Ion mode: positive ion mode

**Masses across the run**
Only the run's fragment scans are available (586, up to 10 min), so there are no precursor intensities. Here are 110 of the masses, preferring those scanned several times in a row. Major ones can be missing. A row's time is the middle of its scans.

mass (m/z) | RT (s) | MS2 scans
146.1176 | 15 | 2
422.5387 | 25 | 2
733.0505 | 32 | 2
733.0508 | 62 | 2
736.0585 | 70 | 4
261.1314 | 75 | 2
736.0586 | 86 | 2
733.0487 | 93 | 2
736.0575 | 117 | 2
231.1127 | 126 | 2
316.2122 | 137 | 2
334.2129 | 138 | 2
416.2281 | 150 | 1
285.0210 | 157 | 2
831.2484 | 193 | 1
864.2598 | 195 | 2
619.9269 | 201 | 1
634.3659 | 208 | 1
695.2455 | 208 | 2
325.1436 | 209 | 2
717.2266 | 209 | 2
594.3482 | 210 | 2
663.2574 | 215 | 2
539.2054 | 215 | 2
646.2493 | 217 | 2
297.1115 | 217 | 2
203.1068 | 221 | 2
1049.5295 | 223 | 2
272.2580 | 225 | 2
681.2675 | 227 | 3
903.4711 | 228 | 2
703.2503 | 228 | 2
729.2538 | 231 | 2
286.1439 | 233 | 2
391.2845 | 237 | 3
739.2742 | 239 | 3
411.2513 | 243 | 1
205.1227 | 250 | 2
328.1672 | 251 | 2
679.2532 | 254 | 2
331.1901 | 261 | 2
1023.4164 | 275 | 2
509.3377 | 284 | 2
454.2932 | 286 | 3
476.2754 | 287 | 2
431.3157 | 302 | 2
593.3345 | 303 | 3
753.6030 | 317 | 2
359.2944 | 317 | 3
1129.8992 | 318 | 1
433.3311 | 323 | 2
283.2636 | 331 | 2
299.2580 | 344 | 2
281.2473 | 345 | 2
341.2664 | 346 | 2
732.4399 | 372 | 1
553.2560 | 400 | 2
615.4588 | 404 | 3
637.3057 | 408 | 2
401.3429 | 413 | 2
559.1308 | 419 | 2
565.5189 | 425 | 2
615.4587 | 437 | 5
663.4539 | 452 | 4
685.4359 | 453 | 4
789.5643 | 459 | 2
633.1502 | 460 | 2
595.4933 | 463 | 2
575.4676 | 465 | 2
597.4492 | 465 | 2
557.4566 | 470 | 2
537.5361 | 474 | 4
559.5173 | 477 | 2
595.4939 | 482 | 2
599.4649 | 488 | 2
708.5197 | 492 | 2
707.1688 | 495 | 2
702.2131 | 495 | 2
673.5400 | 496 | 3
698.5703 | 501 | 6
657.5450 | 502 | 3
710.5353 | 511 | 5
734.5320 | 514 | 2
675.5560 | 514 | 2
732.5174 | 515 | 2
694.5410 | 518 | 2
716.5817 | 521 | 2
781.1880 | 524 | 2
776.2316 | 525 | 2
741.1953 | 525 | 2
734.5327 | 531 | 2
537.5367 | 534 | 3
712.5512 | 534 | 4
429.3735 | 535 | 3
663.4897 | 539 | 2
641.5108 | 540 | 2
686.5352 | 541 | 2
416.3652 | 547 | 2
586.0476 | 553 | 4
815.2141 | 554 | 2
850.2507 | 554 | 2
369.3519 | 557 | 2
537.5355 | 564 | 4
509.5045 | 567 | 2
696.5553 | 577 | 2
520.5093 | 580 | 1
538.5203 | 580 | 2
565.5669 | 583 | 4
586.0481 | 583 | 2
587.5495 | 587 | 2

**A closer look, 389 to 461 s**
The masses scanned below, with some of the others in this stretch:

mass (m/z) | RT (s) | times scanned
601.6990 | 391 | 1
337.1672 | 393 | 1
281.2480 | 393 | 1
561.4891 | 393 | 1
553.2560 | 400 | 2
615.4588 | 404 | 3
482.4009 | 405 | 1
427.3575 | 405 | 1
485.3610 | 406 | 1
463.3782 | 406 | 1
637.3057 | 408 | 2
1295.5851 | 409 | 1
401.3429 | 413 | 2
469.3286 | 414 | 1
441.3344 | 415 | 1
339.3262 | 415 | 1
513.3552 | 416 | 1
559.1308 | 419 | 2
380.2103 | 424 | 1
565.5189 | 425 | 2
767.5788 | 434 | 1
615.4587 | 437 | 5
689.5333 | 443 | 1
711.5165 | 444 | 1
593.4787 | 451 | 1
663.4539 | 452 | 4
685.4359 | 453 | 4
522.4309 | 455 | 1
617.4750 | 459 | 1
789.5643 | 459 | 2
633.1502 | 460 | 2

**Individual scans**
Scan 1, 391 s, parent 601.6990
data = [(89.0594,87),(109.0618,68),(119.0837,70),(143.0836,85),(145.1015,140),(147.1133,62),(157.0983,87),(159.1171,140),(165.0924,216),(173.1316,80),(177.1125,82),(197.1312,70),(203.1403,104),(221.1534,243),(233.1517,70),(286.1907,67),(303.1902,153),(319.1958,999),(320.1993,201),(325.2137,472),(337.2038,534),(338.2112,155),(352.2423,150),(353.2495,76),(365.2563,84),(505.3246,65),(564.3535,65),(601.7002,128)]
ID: Fragments with one fitting formula: 159.1171 C12H15+, 147.1133 C6H15N2O2+, 145.1015 C11H13+, 89.0594 C4H9O2+. No formula scored well. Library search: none.

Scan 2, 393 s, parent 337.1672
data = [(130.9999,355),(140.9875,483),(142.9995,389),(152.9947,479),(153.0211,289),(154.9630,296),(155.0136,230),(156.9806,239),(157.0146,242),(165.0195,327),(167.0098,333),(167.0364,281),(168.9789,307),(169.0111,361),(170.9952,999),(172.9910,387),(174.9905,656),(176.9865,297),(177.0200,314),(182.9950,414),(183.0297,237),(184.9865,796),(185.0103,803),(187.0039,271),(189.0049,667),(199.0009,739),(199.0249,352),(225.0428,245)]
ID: Reads as metal adduct ion.

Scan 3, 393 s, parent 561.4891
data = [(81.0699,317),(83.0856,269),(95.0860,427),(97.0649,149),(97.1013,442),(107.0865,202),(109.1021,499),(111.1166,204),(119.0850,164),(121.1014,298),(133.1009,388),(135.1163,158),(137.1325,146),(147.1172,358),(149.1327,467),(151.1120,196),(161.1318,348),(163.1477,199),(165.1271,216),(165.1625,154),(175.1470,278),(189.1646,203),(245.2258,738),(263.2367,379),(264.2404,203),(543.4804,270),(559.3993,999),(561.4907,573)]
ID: The ion is C36H65O4+. Likely class: Fatty Acyls.
Fragment ions: 81.0699 C6H9+; 83.0856 C6H11+; 95.0860 C7H11+; 97.0649 C6H9O+; 97.1013 C7H13+; 107.0865 C8H11+; 109.1021 C8H13+; 111.1166 C8H15+; 119.0850 C9H11+; 121.1014 C9H13+; 133.1009 C10H13+; 135.1163 C10H15+; 137.1325 C10H17+; 147.1172 C11H15+; 149.1327 C11H17+; 151.1120 C10H15O+; 161.1318 C12H17+; 163.1477 C12H19+; 165.1271 C11H17O+; 189.1646 C14H21+; 245.2258 C18H29+; 263.2367 C18H31O+; 561.4907 precursor

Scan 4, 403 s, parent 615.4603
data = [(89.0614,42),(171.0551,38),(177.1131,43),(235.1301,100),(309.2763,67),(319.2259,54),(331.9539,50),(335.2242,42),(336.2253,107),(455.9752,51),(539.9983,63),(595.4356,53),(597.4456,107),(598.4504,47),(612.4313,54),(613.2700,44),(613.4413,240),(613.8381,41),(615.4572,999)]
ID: Best ion formula, uncertain: C36H64NaO6+.

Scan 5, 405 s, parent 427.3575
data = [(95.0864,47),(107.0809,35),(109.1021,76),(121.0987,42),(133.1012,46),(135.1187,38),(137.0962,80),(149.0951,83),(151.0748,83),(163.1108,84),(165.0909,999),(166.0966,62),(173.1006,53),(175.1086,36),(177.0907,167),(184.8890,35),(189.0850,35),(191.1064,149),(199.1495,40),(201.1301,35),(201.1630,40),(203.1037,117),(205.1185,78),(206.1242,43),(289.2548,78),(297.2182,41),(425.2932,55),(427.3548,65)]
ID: Likely formula C29H46O2 ([M+H]+, ion C29H47O2+). Likely class: Prenol lipids. A better scan would help confirm this.
Ranked candidates for C29H46O2 [M+H]+: CC(C)=CCCC(C)=CCCC(C)CCCC1(C)CCc2c(C)c(O)c(C)c(C)c2O1, p=0.12; not listed, p=0.88
Fragment ions: 95.0864 C7H11+; 109.1021 C8H13+; 133.1012 C10H13+; 137.0962 C9H13O+; 151.0748 C9H11O2+; 165.0909 C10H13O2+; 177.0907 C11H13O2+; 191.1064 C12H15O2+; 201.1630 C15H21+; 427.3548 precursor

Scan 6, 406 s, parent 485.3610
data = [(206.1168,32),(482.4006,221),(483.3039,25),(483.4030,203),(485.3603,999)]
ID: Best ion formula, uncertain: C29H50NaO4+. Another ion of the same compound would help confirm this.

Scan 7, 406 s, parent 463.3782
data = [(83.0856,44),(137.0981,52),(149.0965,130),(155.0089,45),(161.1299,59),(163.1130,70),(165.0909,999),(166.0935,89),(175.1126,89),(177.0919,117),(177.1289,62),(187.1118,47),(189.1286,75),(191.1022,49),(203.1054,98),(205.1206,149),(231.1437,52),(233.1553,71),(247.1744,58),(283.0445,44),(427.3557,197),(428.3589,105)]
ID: Best ion formula, uncertain: C29H51O4+. Another ion of the same compound would help confirm this.
Fragment ions: 83.0856 C6H11+; 149.0965 C10H13O+; 165.0909 C10H13O2+; 175.1126 C12H15O+; 177.0919 C11H13O2+; 187.1118 C13H15O+; 427.3557 C29H47O2+ (loss of 2 H2O)

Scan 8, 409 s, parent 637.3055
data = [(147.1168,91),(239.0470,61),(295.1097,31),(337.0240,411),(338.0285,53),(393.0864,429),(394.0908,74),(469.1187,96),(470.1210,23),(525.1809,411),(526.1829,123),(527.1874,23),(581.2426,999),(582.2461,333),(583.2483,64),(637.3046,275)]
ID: Best ion formula, uncertain: C33H51O8P2+.
Ranked candidates for C33H50O8P2 [M+H]+: CC(C)(C)c1ccc(OP2(=O)OCC3(CO2)COP(=O)(Oc2ccc(C(C)(C)C)cc2C(C)(C)C)OC3)c(C(C)(C)C)c1, p=0.47; not listed, p=0.53
Fragment ions: 147.1168 C11H15+; 239.0470 C11H12O4P+; 337.0240 C11H15O8P2+; 393.0864 C15H23O8P2+; 469.1187 C21H27O8P2+ (loss of C12H24); 525.1809 C25H35O8P2+ (loss of C8H16); 581.2426 C29H43O8P2+ (loss of C4H8); 637.3046 precursor

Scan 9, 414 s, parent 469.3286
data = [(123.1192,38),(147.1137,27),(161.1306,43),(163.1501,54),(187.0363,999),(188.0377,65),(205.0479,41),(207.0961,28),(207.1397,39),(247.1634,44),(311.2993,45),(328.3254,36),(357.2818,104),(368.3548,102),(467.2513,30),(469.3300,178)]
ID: Best ion formula, uncertain: C28H46NaO4+. Another ion of the same compound would help confirm this.
Fragment ions: 187.0363 C9H8NaO3+; 205.0479 C9H10NaO4+; 469.3300 precursor

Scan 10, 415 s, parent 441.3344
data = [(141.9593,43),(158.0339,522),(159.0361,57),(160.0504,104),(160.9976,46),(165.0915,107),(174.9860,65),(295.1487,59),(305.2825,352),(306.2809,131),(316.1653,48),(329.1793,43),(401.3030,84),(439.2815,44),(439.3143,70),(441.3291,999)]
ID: Likely formula C27H46O3 ([M+Na]+, ion C27H46NaO3+). Another ion of the same compound would help confirm this.
Fragment ions: 158.0339 C8H7NaO2+•; 160.0504 C8H9NaO2+•; 165.0915 C10H13O2+; 305.2825 C19H38NaO+ (loss of C8H8O2); 401.3030 C24H42NaO3+ (loss of C3H4); 441.3291 precursor

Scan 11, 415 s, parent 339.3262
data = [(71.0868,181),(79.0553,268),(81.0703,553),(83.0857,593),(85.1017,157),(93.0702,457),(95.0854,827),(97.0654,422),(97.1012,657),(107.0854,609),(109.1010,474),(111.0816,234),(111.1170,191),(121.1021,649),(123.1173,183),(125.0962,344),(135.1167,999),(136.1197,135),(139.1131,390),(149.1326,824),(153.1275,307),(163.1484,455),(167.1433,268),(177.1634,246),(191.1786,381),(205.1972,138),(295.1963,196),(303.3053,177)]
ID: Likely formula C22H42O2 ([M+H]+, ion C22H43O2+).
Fragment ions: 81.0703 C6H9+; 83.0857 C6H11+; 85.1017 C6H13+; 93.0702 C7H9+; 95.0854 C7H11+; 97.0654 C6H9O+; 97.1012 C7H13+; 107.0854 C8H11+; 109.1010 C8H13+; 111.1170 C8H15+; 121.1021 C9H13+; 123.1173 C9H15+; 125.0962 C8H13O+; 135.1167 C10H15+; 149.1326 C11H17+; 153.1275 C10H17O+ (loss of C12H26O); 163.1484 C12H19+; 167.1433 C11H19O+ (loss of C11H24O); 177.1634 C13H21+; 303.3053 C22H39+ (loss of 2 H2O)

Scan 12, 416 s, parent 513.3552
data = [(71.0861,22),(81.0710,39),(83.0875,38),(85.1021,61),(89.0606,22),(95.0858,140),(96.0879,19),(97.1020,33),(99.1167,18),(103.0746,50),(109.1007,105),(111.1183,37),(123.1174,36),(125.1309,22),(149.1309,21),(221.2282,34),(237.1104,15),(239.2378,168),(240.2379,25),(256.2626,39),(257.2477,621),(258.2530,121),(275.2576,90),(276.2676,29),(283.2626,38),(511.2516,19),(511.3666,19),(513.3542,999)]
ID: Best ion formula, uncertain: C30H50NaO5+. Another ion of the same compound would help confirm this.
Fragment ions: 85.1021 C6H13+; 95.0858 C7H11+; 97.1020 C7H13+; 103.0746 C5H11O2+; 109.1007 C8H13+; 123.1174 C9H15+; 239.2378 C16H31O+; 257.2477 C16H33O2+; 275.2576 C16H35O3+; 283.2626 C18H35O2+; 513.3542 precursor

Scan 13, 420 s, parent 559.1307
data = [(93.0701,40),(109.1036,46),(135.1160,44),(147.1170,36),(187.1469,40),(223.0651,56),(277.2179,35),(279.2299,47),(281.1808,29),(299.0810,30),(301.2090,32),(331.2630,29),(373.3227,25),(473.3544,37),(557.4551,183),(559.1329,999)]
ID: Fragments with one fitting formula: 147.1170 C11H15+, 93.0701 C7H9+. No formula scored well. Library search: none.

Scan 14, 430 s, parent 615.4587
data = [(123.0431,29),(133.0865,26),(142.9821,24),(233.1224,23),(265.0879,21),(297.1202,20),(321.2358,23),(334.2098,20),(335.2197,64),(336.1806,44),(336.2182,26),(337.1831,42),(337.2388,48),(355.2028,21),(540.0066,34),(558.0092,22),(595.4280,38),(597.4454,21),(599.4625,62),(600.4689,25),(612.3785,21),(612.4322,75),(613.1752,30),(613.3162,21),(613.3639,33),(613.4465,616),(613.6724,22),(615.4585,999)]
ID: Best ion formula, uncertain: C36H64NaO6+. A better scan would help confirm this.

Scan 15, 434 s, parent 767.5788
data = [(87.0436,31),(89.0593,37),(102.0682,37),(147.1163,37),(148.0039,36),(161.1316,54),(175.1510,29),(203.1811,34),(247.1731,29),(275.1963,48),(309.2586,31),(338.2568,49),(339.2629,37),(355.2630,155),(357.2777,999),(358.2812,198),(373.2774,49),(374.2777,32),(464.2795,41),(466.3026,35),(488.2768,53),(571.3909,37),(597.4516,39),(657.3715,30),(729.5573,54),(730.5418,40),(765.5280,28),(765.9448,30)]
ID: Likely formula C48H78O7 ([M+H]+, ion C48H79O7+). A better scan would help confirm this.
Ranked candidates for C48H78O7 [M+H]+: CC(CCC(=O)OC1CCC2(C)C(C1)CC(O)C1C2CCC2(C)C(C(C)CCC(=O)O)CCC12)C1CCC2C3C(O)CC4CC(O)CCC4(C)C3CCC12C, p=0.08; CC(CCC(=O)OC1CCC2(C)C(CCC3C2CC(O)C2(C)C(C(C)CCC(=O)O)CCC32)C1)C1CCC2C3CCC4CC(O)CCC4(C)C3CC(O)C12C, p=0.06; not listed, p=0.86
Fragment ions: 161.1316 C12H17+; 355.2630 C24H35O2+; 357.2777 C24H37O2+

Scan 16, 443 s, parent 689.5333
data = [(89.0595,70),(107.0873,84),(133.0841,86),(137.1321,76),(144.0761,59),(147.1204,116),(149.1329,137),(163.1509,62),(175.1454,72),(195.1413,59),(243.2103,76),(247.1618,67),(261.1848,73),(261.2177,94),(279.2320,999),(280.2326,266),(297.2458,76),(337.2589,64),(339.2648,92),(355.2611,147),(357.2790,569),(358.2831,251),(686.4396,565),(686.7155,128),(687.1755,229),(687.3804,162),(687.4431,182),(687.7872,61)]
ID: Fragments with one fitting formula: 149.1329 C11H17+, 137.1321 C10H17+, 89.0595 C4H9O2+. No formula scored well. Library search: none.

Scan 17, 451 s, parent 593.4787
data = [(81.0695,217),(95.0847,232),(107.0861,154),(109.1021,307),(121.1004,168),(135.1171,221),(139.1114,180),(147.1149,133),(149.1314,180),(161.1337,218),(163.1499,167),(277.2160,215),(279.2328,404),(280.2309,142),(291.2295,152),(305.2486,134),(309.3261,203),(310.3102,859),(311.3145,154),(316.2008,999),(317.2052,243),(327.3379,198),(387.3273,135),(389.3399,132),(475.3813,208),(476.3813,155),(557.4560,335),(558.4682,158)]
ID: Best ion formula, uncertain: C36H65O6+.

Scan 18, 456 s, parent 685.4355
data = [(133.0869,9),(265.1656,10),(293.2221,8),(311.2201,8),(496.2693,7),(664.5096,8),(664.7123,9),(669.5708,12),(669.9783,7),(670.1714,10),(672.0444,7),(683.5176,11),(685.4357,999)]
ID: The ion is C42H63NaO4P+. Another ion of the same compound would help confirm this.

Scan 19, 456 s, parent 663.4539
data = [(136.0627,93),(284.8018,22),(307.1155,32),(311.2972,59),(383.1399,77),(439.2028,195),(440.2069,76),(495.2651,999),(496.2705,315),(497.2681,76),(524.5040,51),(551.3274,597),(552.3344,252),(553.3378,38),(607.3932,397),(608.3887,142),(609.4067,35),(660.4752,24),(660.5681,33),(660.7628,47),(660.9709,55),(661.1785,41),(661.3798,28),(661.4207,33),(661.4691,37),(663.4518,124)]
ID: Putatively Tris(2,4-di-tert-butylphenyl)phosphate (C42H63O4P, [M+H]+): CC(C)(C)c1ccc(OP(=O)(Oc2ccc(C(C)(C)C)cc2C(C)(C)C)Oc2ccc(C(C)(C)C)cc2C(C)(C)C)c(C(C)(C)C)c1. (Organic phosphoric acids and derivatives).
Fragment ions: 383.1399 C22H24O4P+; 439.2028 C26H32O4P+; 495.2651 C30H40O4P+ (loss of C12H24); 551.3274 C34H48O4P+ (loss of C8H16); 552.3344 C34H49O4P+•; 607.3932 C38H56O4P+ (loss of C4H8); 663.4518 precursor

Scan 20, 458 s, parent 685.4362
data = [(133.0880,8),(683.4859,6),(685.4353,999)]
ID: Elutes with scan 19, and the two masses fit one molecule, C42H63O4P, as [M+H]+ there and [M+Na]+ here. That would make the ion C42H63NaO4P+.

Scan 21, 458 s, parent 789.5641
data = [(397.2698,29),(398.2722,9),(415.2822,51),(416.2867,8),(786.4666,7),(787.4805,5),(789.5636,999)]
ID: [M+Na]+ of C48H78O7; a weak lead is CC(CCC(=O)O)C1CCC2C3C(O)CC4CC(OC(=O)CCC(C)C5CCC6C7CCC8CC(O)CCC8(C)C7CC(O)C56C)CCC4(C)C3CCC12C or something close to it. A better scan would help confirm this.
Fragment ions: 397.2698 C24H38NaO3+; 415.2822 C24H40NaO4+; 789.5636 precursor

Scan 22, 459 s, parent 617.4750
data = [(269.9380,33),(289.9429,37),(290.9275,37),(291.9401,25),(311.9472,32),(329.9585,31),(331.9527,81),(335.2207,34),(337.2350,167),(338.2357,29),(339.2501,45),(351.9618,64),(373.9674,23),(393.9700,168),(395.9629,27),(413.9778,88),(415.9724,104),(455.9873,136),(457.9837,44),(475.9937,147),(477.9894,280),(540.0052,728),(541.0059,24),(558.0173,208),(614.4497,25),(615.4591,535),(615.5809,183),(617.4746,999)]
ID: Best ion formula, uncertain: C36H66NaO6+. A better scan would help confirm this. Much of the strong signal is not assigned to this ion.

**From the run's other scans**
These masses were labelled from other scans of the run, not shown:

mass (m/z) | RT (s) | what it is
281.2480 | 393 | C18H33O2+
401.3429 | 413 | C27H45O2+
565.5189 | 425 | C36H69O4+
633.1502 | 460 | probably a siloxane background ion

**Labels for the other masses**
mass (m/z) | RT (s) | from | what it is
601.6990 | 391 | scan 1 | not assigned
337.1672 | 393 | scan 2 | probably a metal adduct ion
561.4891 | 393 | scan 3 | C36H65O4+
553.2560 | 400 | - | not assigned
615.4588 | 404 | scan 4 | tentatively C36H64NaO6+
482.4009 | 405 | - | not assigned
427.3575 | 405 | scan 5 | probably C29H46O2 [M+H]+
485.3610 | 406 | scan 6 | tentatively C29H50NaO4+
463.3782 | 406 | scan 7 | tentatively C29H51O4+
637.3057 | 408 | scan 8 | tentatively C33H51O8P2+
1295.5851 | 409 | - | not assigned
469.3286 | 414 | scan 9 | tentatively C28H46NaO4+
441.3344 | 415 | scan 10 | probably C27H46O3 [M+Na]+
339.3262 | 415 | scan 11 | probably C22H42O2 [M+H]+
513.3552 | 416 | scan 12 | tentatively C30H50NaO5+
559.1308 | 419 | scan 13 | not assigned
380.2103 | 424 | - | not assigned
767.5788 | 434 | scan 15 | probably C48H78O7 [M+H]+
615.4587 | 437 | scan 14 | tentatively C36H64NaO6+
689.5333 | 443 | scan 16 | not assigned
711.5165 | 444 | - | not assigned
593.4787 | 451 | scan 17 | tentatively C36H65O6+
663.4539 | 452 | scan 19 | putatively Tris(2,4-di-tert-butylphenyl)phosphate, C42H63O4P [M+H]+, usually a lab contaminant
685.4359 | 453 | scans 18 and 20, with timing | probably [M+Na]+ of the molecule that gives 663.4539 (putatively Tris(2,4-di-tert-butylphenyl)phosphate), usually a lab contaminant
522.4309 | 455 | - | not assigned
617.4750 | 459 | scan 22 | tentatively C36H66NaO6+ (the spectrum may be mixed)
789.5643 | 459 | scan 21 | tentatively CC(CCC(=O)O)C1CCC2C3C(O)CC4CC(OC(=O)CCC(C)C5CCC6C7CCC8CC(O)CCC8(C)C7CC(O)C56C)CCC4(C)C3CCC12C or an isomer, C48H78O7 [M+Na]+

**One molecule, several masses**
- At 452 s, 2 masses probably come from one molecule, putatively Tris(2,4-di-tert-butylphenyl)phosphate (C42H63O4P), usually a lab contaminant: 663.4539 [M+H]+ and 685.4359 [M+Na]+.